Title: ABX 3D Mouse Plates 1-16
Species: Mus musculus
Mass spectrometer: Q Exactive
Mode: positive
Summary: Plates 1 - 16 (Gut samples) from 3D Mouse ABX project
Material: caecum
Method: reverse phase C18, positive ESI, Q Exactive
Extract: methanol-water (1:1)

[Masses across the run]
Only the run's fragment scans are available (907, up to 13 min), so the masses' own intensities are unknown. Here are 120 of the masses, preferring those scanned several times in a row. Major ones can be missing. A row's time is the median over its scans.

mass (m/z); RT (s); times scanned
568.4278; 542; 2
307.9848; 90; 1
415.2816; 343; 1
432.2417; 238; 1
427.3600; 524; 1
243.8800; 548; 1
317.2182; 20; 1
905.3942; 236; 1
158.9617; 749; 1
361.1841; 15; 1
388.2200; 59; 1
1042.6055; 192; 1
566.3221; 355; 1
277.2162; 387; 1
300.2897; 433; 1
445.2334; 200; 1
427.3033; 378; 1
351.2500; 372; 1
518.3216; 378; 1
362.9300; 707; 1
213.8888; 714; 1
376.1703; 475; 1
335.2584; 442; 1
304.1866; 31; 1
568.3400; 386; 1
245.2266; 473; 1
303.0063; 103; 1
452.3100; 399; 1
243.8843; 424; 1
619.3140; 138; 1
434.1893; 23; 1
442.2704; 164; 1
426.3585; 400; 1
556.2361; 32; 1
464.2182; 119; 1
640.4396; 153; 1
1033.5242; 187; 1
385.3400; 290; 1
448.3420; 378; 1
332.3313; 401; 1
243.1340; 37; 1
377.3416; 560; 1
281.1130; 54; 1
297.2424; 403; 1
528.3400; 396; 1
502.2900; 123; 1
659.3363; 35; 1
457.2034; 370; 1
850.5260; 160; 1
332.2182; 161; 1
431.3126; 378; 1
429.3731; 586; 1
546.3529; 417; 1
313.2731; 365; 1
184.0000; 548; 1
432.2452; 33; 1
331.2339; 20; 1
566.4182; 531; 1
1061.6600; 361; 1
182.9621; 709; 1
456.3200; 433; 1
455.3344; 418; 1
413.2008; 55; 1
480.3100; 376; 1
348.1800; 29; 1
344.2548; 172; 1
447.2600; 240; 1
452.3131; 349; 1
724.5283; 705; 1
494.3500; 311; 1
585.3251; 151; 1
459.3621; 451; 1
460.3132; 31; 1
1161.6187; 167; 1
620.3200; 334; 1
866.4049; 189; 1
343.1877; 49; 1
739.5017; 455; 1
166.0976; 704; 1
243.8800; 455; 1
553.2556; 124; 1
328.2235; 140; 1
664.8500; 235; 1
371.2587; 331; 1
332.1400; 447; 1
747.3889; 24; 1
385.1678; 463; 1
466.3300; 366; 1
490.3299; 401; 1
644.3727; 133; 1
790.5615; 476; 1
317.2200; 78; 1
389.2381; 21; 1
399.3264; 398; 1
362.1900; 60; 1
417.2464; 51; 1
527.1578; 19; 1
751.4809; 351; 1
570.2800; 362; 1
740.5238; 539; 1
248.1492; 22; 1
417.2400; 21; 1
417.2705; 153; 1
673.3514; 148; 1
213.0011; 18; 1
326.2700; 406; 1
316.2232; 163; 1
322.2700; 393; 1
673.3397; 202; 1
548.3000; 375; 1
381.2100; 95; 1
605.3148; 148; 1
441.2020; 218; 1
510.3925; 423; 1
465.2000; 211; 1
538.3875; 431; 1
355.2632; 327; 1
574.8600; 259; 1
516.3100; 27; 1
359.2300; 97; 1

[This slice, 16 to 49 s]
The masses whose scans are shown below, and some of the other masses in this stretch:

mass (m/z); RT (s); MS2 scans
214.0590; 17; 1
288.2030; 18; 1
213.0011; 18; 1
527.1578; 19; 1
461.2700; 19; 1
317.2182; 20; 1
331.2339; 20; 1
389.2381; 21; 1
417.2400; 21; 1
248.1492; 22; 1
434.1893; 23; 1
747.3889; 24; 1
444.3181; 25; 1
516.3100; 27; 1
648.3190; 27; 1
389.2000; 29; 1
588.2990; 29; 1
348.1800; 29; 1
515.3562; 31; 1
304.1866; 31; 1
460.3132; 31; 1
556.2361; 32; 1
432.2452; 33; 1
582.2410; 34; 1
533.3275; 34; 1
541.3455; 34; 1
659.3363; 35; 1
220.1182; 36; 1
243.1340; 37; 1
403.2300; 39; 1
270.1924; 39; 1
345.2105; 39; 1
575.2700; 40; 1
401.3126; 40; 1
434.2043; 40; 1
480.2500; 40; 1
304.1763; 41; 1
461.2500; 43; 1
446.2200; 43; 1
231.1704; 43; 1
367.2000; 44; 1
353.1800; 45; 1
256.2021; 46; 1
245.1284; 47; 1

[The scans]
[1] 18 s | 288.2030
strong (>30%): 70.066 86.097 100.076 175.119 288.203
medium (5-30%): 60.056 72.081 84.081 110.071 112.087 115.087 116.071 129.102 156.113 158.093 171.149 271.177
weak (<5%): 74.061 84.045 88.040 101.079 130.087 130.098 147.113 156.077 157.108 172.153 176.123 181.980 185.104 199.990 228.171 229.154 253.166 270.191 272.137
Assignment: C12H25N5O3, seen as [M+H]+. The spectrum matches isoleucylarginine, CCC(C)C(N)C(=O)NC(CCCN=C(N)N)C(=O)O (MSI level 2). A positional isomer or stereoisomer could give the same spectrum. Belongs to Organic acids and derivatives > Carboxylic acids and derivatives.
Peaks:
  288.203 = precursor
  253.166 = C12H21N4O2+ (loss of H2O + NH3)
  228.171 = C11H22N3O2+ (loss of CH4N2O)
  185.104 = C7H13N4O2+ (loss of C5H13NO)
  175.119 = C6H15N4O2+ (loss of C6H11NO)
  158.093 = C6H12N3O2+ (loss of C6H14N2O)
  157.108 = C6H13N4O+ (loss of C6H13NO2)
  156.113 = C7H14N3O+ (loss of C5H12N2O2)
  130.098 = C5H12N3O+ (loss of C7H14N2O2)
  129.102 = C6H13N2O+ (loss of C6H13N3O2)
  116.071 = C5H10NO2+ (loss of C7H16N4O)
  115.087 = C5H11N2O+ (loss of C7H15N3O2)
  112.087 = C5H10N3+ (loss of C7H16N2O3)
  100.076 = C5H10NO+ (loss of C7H16N4O2)
  86.097 = C5H12N+
  84.081 = C5H10N+
  84.045 = C4H6NO+
  72.081 = C4H10N+
  70.066 = C4H8N+

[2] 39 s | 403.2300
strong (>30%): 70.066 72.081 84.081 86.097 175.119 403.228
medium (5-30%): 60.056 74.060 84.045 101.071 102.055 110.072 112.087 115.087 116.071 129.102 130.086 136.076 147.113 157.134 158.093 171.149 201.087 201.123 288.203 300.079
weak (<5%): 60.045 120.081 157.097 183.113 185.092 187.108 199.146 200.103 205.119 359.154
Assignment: Ion C16H31N6O6+, likely [M+H]+ of C16H30N6O6; structure open. Likely class: Polypeptides.
Peaks:
  403.228 = precursor
  288.203 = C12H26N5O3+ (loss of C4H5NO3)
  201.123 = C9H17N2O3+
  201.087 = C8H13N2O4+
  200.103 = C8H14N3O3+
  187.108 = C8H15N2O3+
  185.092 = C8H13N2O3+
  175.119 = C6H15N4O2+
  171.149 = C9H19N2O+
  158.093 = C6H12N3O2+
  157.134 = C8H17N2O+
  157.097 = C7H13N2O2+
  147.113 = C6H15N2O2+
  136.076 = C8H10NO+
  130.086 = C6H12NO2+
  129.102 = C6H13N2O+
  116.071 = C5H10NO2+
  115.087 = C5H11N2O+
  112.087 = C5H10N3+
  110.072 = C5H8N3+
  102.055 = C4H8NO2+
  101.071 = C4H9N2O+
  86.097 = C5H12N+
  84.081 = C5H10N+
  84.045 = C4H6NO+
  74.060 = C3H8NO+
  72.081 = C4H10N+
  70.066 = C4H8N+

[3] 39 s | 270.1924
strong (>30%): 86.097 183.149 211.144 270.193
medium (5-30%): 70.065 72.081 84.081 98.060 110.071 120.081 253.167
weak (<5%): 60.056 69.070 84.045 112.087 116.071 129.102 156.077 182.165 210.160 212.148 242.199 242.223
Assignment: [M+H]+ of C12H23N5O2; a weak lead is cyclo(L-Leu-Arg), CC(C)CC1NC(=O)C(CCCNC(=N)N)NC1=O or something close to it. Likely class: Carboxylic acids and derivatives.
Candidates for C12H23N5O2 [M+H]+, with the chance of each:
  cyclo(L-Leu-Arg), CC(C)CC1NC(=O)C(CCCNC(=N)N)NC1=O (0.36)
  CCC(C)C1NC(=O)C(CCCNC(=N)N)NC1=O (in silico) (0.08)
  not listed (0.56)
Peaks:
  270.193 = precursor
  253.167 = C12H21N4O2+ (loss of NH3)
  211.144 = C11H19N2O2+ (loss of CH5N3)
  183.149 = C10H19N2O+ (loss of C2H5N3O)
  120.081 = C8H10N+ (loss of C4H14N4O2)
  110.071 = C5H8N3+ (loss of C7H16N2O2)
  98.060 = C5H8NO+ (loss of C7H16N4O)
  86.097 = C5H12N+ (loss of C7H12N4O2)
  84.081 = C5H10N+ (loss of C7H14N4O2)
  72.081 = C4H10N+ (loss of C8H14N4O2)
  70.065 = C4H8N+

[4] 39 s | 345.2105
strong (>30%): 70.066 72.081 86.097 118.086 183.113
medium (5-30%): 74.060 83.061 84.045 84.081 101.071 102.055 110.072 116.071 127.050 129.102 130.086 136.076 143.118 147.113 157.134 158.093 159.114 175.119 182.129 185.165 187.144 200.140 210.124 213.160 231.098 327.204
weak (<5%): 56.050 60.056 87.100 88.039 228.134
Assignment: Small ions: 157.134 C8H17N2O+, 147.113 C6H15N2O2+, 143.118 C7H15N2O+, 136.076 C8H10NO+, 130.086 C6H12NO2+, 129.102 C6H13N2O+, 127.050 C5H7N2O2+, 118.086 C5H12NO2+, 116.071 C5H10NO2+, 110.072 C5H8N3+, 102.055 C4H8NO2+, 101.071 C4H9N2O+, 86.097 C5H12N+, 84.081 C5H10N+, 84.045 C4H6NO+, 83.061 C4H7N2+, 74.060 C3H8NO+, 72.081 C4H10N+, 70.066 C4H8N+. Commonly read as 86.097 (leucine or isoleucine immonium), 84.081 (lysine or pipecolate immonium), 84.045 (glutamate or glutamine fragment), though other structures fit.

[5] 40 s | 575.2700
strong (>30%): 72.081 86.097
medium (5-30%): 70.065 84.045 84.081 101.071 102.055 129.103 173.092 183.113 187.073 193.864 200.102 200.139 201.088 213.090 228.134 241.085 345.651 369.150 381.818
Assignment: Best ion formula, uncertain: C23H39N6O11+. A better scan would help confirm this.
Peaks:
  228.134 = C10H18N3O3+
  201.088 = C8H13N2O4+
  200.139 = C9H18N3O2+
  187.073 = C8H7N6+
  183.113 = C9H15N2O2+
  173.092 = C7H13N2O3+
  129.103 = C6H13N2O+
  102.055 = C4H8NO2+
  101.071 = C4H9N2O+
  86.097 = C5H12N+
  84.081 = C5H10N+
  84.045 = C4H6NO+
  72.081 = C4H10N+
  70.065 = C4H8N+

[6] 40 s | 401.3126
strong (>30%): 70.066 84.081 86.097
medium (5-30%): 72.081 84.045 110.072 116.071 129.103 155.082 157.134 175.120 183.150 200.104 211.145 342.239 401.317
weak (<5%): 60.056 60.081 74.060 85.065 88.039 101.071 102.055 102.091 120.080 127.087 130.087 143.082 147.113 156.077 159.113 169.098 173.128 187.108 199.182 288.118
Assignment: Best ion formula, uncertain: C20H41N4O4+.
Peaks:
  401.317 = precursor
  342.239 = C17H32N3O4+ (loss of C3H9N)
  211.145 = C11H19N2O2+ (loss of C9H22N2O2)
  200.104 = C8H14N3O3+
  183.150 = C10H19N2O+
  175.120 = C6H15N4O2+
  157.134 = C8H17N2O+
  155.082 = C7H11N2O2+
  147.113 = C6H15N2O2+
  130.087 = C6H12NO2+
  129.103 = C6H13N2O+
  116.071 = C5H10NO2+
  110.072 = C5H8N3+
  86.097 = C5H12N+
  84.081 = C5H10N+
  84.045 = C4H6NO+
  72.081 = C4H10N+
  70.066 = C4H8N+
  60.081 = C3H10N+

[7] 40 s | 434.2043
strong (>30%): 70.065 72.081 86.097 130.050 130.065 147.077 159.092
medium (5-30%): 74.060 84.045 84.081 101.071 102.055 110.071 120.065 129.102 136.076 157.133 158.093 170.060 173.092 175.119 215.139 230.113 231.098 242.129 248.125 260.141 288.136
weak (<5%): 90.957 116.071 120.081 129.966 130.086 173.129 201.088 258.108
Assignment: Likely CC(O)C(NC(=O)C(N)Cc1c[nH]c2ccccc12)C(=O)NC(CCC(N)=O)C(=O)O or a close isomer (C20H27N5O6, [M+H]+). Likely class: Polypeptides.
Peaks:
  248.125 = C9H18N3O5+ (loss of C11H10N2O)
  242.129 = C14H16N3O+ (loss of C6H12N2O5)
  231.098 = C9H15N2O5+
  230.113 = C9H16N3O4+
  215.139 = C10H19N2O3+
  201.088 = C8H13N2O4+
  175.119 = C6H15N4O2+
  173.129 = C8H17N2O2+
  173.092 = C7H13N2O3+
  170.060 = C11H8NO+
  159.092 = C10H11N2+
  158.093 = C6H12N3O2+
  157.133 = C8H17N2O+
  147.077 = C5H11N2O3+
  136.076 = C8H10NO+
  130.086 = C6H12NO2+
  130.065 = C9H8N+
  130.050 = C5H8NO3+
  129.102 = C6H13N2O+
  120.081 = C8H10N+
  120.065 = C4H10NO3+
  110.071 = C5H8N3+
  102.055 = C4H8NO2+
  101.071 = C4H9N2O+
  86.097 = C5H12N+
  84.081 = C5H10N+
  84.045 = C4H6NO+
  74.060 = C3H8NO+
  72.081 = C4H10N+
  70.065 = C4H8N+

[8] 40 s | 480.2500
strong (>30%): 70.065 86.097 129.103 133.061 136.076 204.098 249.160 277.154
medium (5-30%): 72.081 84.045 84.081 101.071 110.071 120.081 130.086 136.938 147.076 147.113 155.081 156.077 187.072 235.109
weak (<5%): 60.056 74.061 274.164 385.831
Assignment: Ranked ion formulas (unconfirmed): C27H34N3O5+, score 0.17. Small ions: 156.077 C6H10N3O2+, 147.113 C6H15N2O2+, 136.076 C8H10NO+, 130.086 C6H12NO2+, 129.103 C6H13N2O+, 120.081 C8H10N+, 110.071 C5H8N3+, 101.071 C4H9N2O+, 86.097 C5H12N+, 84.081 C5H10N+, 84.045 C4H6NO+, 72.081 C4H10N+, 70.065 C4H8N+. Commonly read as 136.076 (tyrosine immonium), 110.071 (histidine immonium), 86.097 (leucine or isoleucine immonium), though other structures fit.

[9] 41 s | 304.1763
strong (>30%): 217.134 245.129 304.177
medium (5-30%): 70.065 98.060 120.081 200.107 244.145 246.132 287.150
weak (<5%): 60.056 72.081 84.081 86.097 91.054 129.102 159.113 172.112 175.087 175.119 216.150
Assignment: Likely N=C(N)NCCCC1NC(=O)C(Cc2ccccc2)NC1=O or a close isomer (C15H21N5O2, [M+H]+).
Peaks:
  304.177 = precursor
  287.150 = C15H19N4O2+ (loss of NH3)
  245.129 = C14H17N2O2+ (loss of CH5N3)
  244.145 = C14H18N3O+ (loss of CH4N2O)
  217.134 = C13H17N2O+ (loss of C2H5N3O)
  200.107 = C13H14NO+ (loss of C2H8N4O)
  120.081 = C8H10N+ (loss of C7H12N4O2)
  98.060 = C5H8NO+
  70.065 = C4H8N+

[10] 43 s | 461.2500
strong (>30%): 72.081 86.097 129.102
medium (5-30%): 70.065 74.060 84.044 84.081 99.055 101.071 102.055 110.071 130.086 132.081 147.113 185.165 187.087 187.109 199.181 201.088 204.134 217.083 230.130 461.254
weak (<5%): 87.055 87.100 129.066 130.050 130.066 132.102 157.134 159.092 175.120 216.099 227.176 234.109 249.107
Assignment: Small ions: 147.113 C6H15N2O2+, 132.081 C9H10N+, 130.086 C6H12NO2+, 129.102 C6H13N2O+, 110.071 C5H8N3+, 102.055 C4H8NO2+, 101.071 C4H9N2O+, 99.055 C4H7N2O+, 86.097 C5H12N+, 84.081 C5H10N+, 84.044 C4H6NO+, 74.060 C3H8NO+, 72.081 C4H10N+, 70.065 C4H8N+. Commonly read as 86.097 (leucine or isoleucine immonium), 84.081 (lysine or pipecolate immonium), 84.044 (glutamate or glutamine fragment), though other structures fit.

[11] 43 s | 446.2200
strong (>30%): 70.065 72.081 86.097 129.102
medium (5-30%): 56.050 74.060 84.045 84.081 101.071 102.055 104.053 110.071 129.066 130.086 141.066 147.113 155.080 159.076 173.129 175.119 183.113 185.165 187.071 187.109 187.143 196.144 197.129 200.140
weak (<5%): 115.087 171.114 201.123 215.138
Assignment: Small ions: 173.129 C8H17N2O2+, 159.076 C6H11N2O3+, 147.113 C6H15N2O2+, 141.066 C6H9N2O2+, 130.086 C6H12NO2+, 129.066 C5H9N2O2+, 110.071 C5H8N3+, 102.055 C4H8NO2+, 101.071 C4H9N2O+, 86.097 C5H12N+, 84.081 C5H10N+, 84.045 C4H6NO+, 74.060 C3H8NO+, 72.081 C4H10N+, 70.065 C4H8N+, 56.050 C3H6N+. Commonly read as 86.097 (leucine or isoleucine immonium), 84.081 (lysine or pipecolate immonium), 84.045 (glutamate or glutamine fragment), though other structures fit.

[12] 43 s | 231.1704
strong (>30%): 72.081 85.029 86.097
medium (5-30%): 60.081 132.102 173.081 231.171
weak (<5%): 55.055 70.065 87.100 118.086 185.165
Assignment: [M+H]+ of C11H22N2O3; a weak lead is ValylIsoleucine, CCC(C)C(NC(=O)C(N)C(C)C)C(=O)O or something close to it. Likely class: Carboxylic acids and derivatives.
Peaks:
  231.171 = precursor
  132.102 = C6H14NO2+ (loss of C5H9NO)
  86.097 = C5H12N+ (loss of C6H11NO3)
  85.029 = C4H5O2+ (loss of C7H18N2O)
  72.081 = C4H10N+ (loss of C7H13NO3)
  60.081 = C3H10N+ (loss of C8H13NO3)

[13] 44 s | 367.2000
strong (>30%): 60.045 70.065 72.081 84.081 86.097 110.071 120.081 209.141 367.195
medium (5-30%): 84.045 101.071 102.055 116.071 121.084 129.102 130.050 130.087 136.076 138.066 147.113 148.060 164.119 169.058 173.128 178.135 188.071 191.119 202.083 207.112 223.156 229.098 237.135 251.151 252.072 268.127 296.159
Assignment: Small ions: 164.119 C9H14N3+, 147.113 C6H15N2O2+, 138.066 C6H8N3O+, 136.076 C8H10NO+, 130.087 C6H12NO2+, 130.050 C5H8NO3+, 129.102 C6H13N2O+, 120.081 C8H10N+, 116.071 C5H10NO2+, 110.071 C5H8N3+, 102.055 C4H8NO2+, 101.071 C4H9N2O+, 86.097 C5H12N+, 84.081 C5H10N+, 84.045 C4H6NO+, 72.081 C4H10N+, 70.065 C4H8N+, 60.045 C2H6NO+. Commonly read as 120.081 (phenylalanine immonium), 110.071 (histidine immonium), 86.097 (leucine or isoleucine immonium), though other structures fit.

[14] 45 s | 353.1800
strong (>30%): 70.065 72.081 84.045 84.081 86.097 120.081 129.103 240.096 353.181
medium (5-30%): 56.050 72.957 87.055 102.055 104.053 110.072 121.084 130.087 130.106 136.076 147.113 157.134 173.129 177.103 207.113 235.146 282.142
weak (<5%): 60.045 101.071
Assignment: Ion C14H26N4NaO5+, likely [M+Na]+ of C14H26N4O5; structure open. This ion alone may not settle the call.
Peaks:
  353.181 = precursor
  282.142 = C11H21N3NaO4+ (loss of C3H5NO)
  240.096 = C8H15N3NaO4+ (loss of C6H11NO)
  207.113 = C11H15N2O2+
  177.103 = C10H13N2O+
  173.129 = C8H17N2O2+ (loss of C6H9N2NaO3)
  157.134 = C8H17N2O+ (loss of C6H9N2NaO4)
  147.113 = C6H15N2O2+
  136.076 = C8H10NO+
  130.087 = C6H12NO2+
  129.103 = C6H13N2O+
  120.081 = C8H10N+
  110.072 = C5H8N3+
  102.055 = C4H8NO2+
  101.071 = C4H9N2O+
  87.055 = C3H7N2O+
  86.097 = C5H12N+
  84.081 = C5H10N+
  84.045 = C4H6NO+
  72.081 = C4H10N+
  70.065 = C4H8N+
  60.045 = C2H6NO+
  56.050 = C3H6N+

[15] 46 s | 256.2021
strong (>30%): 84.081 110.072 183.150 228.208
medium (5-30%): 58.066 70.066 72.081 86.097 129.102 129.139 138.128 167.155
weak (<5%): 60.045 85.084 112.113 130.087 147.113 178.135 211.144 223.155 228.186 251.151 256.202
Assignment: Best ion formula, uncertain: C13H26N3O2+.
Peaks:
  256.202 = precursor
  228.208 = C12H26N3O+ (loss of CO)
  183.150 = C10H19N2O+ (loss of C3H7NO)
  167.155 = C10H19N2+ (loss of C3H7NO2)
  138.128 = C9H16N+ (loss of C4H10N2O2)
  129.139 = C7H17N2+ (loss of C6H9NO2)
  129.102 = C6H13N2O+ (loss of C7H13NO)
  110.072 = C5H8N3+ (loss of C8H18O2)
  86.097 = C5H12N+ (loss of C8H14N2O2)
  84.081 = C5H10N+ (loss of C8H16N2O2)
  72.081 = C4H10N+ (loss of C9H16N2O2)
  70.066 = C4H8N+ (loss of C9H18N2O2)
  58.066 = C3H8N+ (loss of C10H18N2O2)

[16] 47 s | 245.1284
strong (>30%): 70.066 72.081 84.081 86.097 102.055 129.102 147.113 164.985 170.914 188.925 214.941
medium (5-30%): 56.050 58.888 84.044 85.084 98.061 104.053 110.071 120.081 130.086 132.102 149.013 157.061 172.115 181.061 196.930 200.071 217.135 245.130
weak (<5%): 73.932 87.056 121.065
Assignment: Ion C14H17N2O2+, likely [M+H]+ of C14H16N2O2; structure open.
Peaks:
  245.130 = precursor
  200.071 = C12H10NO2+ (loss of C2H7N)
  130.086 = C6H12NO2+ (loss of C8H5N)
  129.102 = C6H13N2O+ (loss of C8H4O)
  121.065 = C8H9O+ (loss of C6H8N2O)
  120.081 = C8H10N+ (loss of C6H7NO2)
  102.055 = C4H8NO2+ (loss of C10H9N)
  98.061 = C5H8NO+ (loss of C9H9NO)
  87.056 = C3H7N2O+ (loss of C11H10O)
  86.097 = C5H12N+ (loss of C9H5NO2)
  84.081 = C5H10N+ (loss of C9H7NO2)
  84.044 = C4H6NO+ (loss of C10H11NO)
  72.081 = C4H10N+ (loss of C10H7NO2)
  70.066 = C4H8N+ (loss of C10H9NO2)
  56.050 = C3H6N+ (loss of C11H11NO2)

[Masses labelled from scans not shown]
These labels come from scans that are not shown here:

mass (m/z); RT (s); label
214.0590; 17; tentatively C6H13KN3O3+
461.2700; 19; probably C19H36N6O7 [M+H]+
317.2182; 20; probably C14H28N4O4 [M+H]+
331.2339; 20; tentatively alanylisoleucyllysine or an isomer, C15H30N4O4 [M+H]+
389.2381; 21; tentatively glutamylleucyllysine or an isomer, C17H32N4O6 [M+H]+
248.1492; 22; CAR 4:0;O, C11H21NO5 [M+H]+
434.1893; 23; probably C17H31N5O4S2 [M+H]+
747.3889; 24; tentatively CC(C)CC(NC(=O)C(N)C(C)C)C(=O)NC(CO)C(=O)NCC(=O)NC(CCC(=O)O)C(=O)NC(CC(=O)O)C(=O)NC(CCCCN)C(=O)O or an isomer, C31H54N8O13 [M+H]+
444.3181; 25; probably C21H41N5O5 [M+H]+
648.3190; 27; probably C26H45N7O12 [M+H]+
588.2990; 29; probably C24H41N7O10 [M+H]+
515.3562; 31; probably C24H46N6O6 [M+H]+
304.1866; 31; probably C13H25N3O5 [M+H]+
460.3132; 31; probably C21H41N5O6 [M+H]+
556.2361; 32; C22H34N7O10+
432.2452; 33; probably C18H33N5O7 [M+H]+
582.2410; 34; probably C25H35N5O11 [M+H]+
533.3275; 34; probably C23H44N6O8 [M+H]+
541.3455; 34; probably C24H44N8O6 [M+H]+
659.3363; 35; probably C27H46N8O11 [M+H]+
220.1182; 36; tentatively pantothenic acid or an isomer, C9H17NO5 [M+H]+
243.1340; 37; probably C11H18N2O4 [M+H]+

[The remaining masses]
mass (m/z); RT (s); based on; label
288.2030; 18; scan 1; putatively isoleucylarginine or an isomer, C12H25N5O3 [M+H]+
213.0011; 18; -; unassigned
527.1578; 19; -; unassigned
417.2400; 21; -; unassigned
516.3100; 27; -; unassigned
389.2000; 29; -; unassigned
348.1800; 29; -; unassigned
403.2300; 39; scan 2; probably C16H30N6O6 [M+H]+
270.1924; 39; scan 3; tentatively cyclo(L-Leu-Arg) or an isomer, C12H23N5O2 [M+H]+
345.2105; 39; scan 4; unassigned
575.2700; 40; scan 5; tentatively C23H39N6O11+
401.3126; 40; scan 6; tentatively C20H41N4O4+
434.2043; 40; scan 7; likely CC(O)C(NC(=O)C(N)Cc1c[nH]c2ccccc12)C(=O)NC(CCC(N)=O)C(=O)O or an isomer, C20H27N5O6 [M+H]+
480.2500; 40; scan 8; unassigned
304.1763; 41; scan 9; likely N=C(N)NCCCC1NC(=O)C(Cc2ccccc2)NC1=O or an isomer, C15H21N5O2 [M+H]+
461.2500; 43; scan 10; unassigned
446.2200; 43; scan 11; unassigned
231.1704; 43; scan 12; tentatively ValylIsoleucine or an isomer, C11H22N2O3 [M+H]+
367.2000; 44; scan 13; unassigned
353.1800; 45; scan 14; probably C14H26N4O5 [M+Na]+
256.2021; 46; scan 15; tentatively C13H26N3O2+
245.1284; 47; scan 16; probably C14H16N2O2 [M+H]+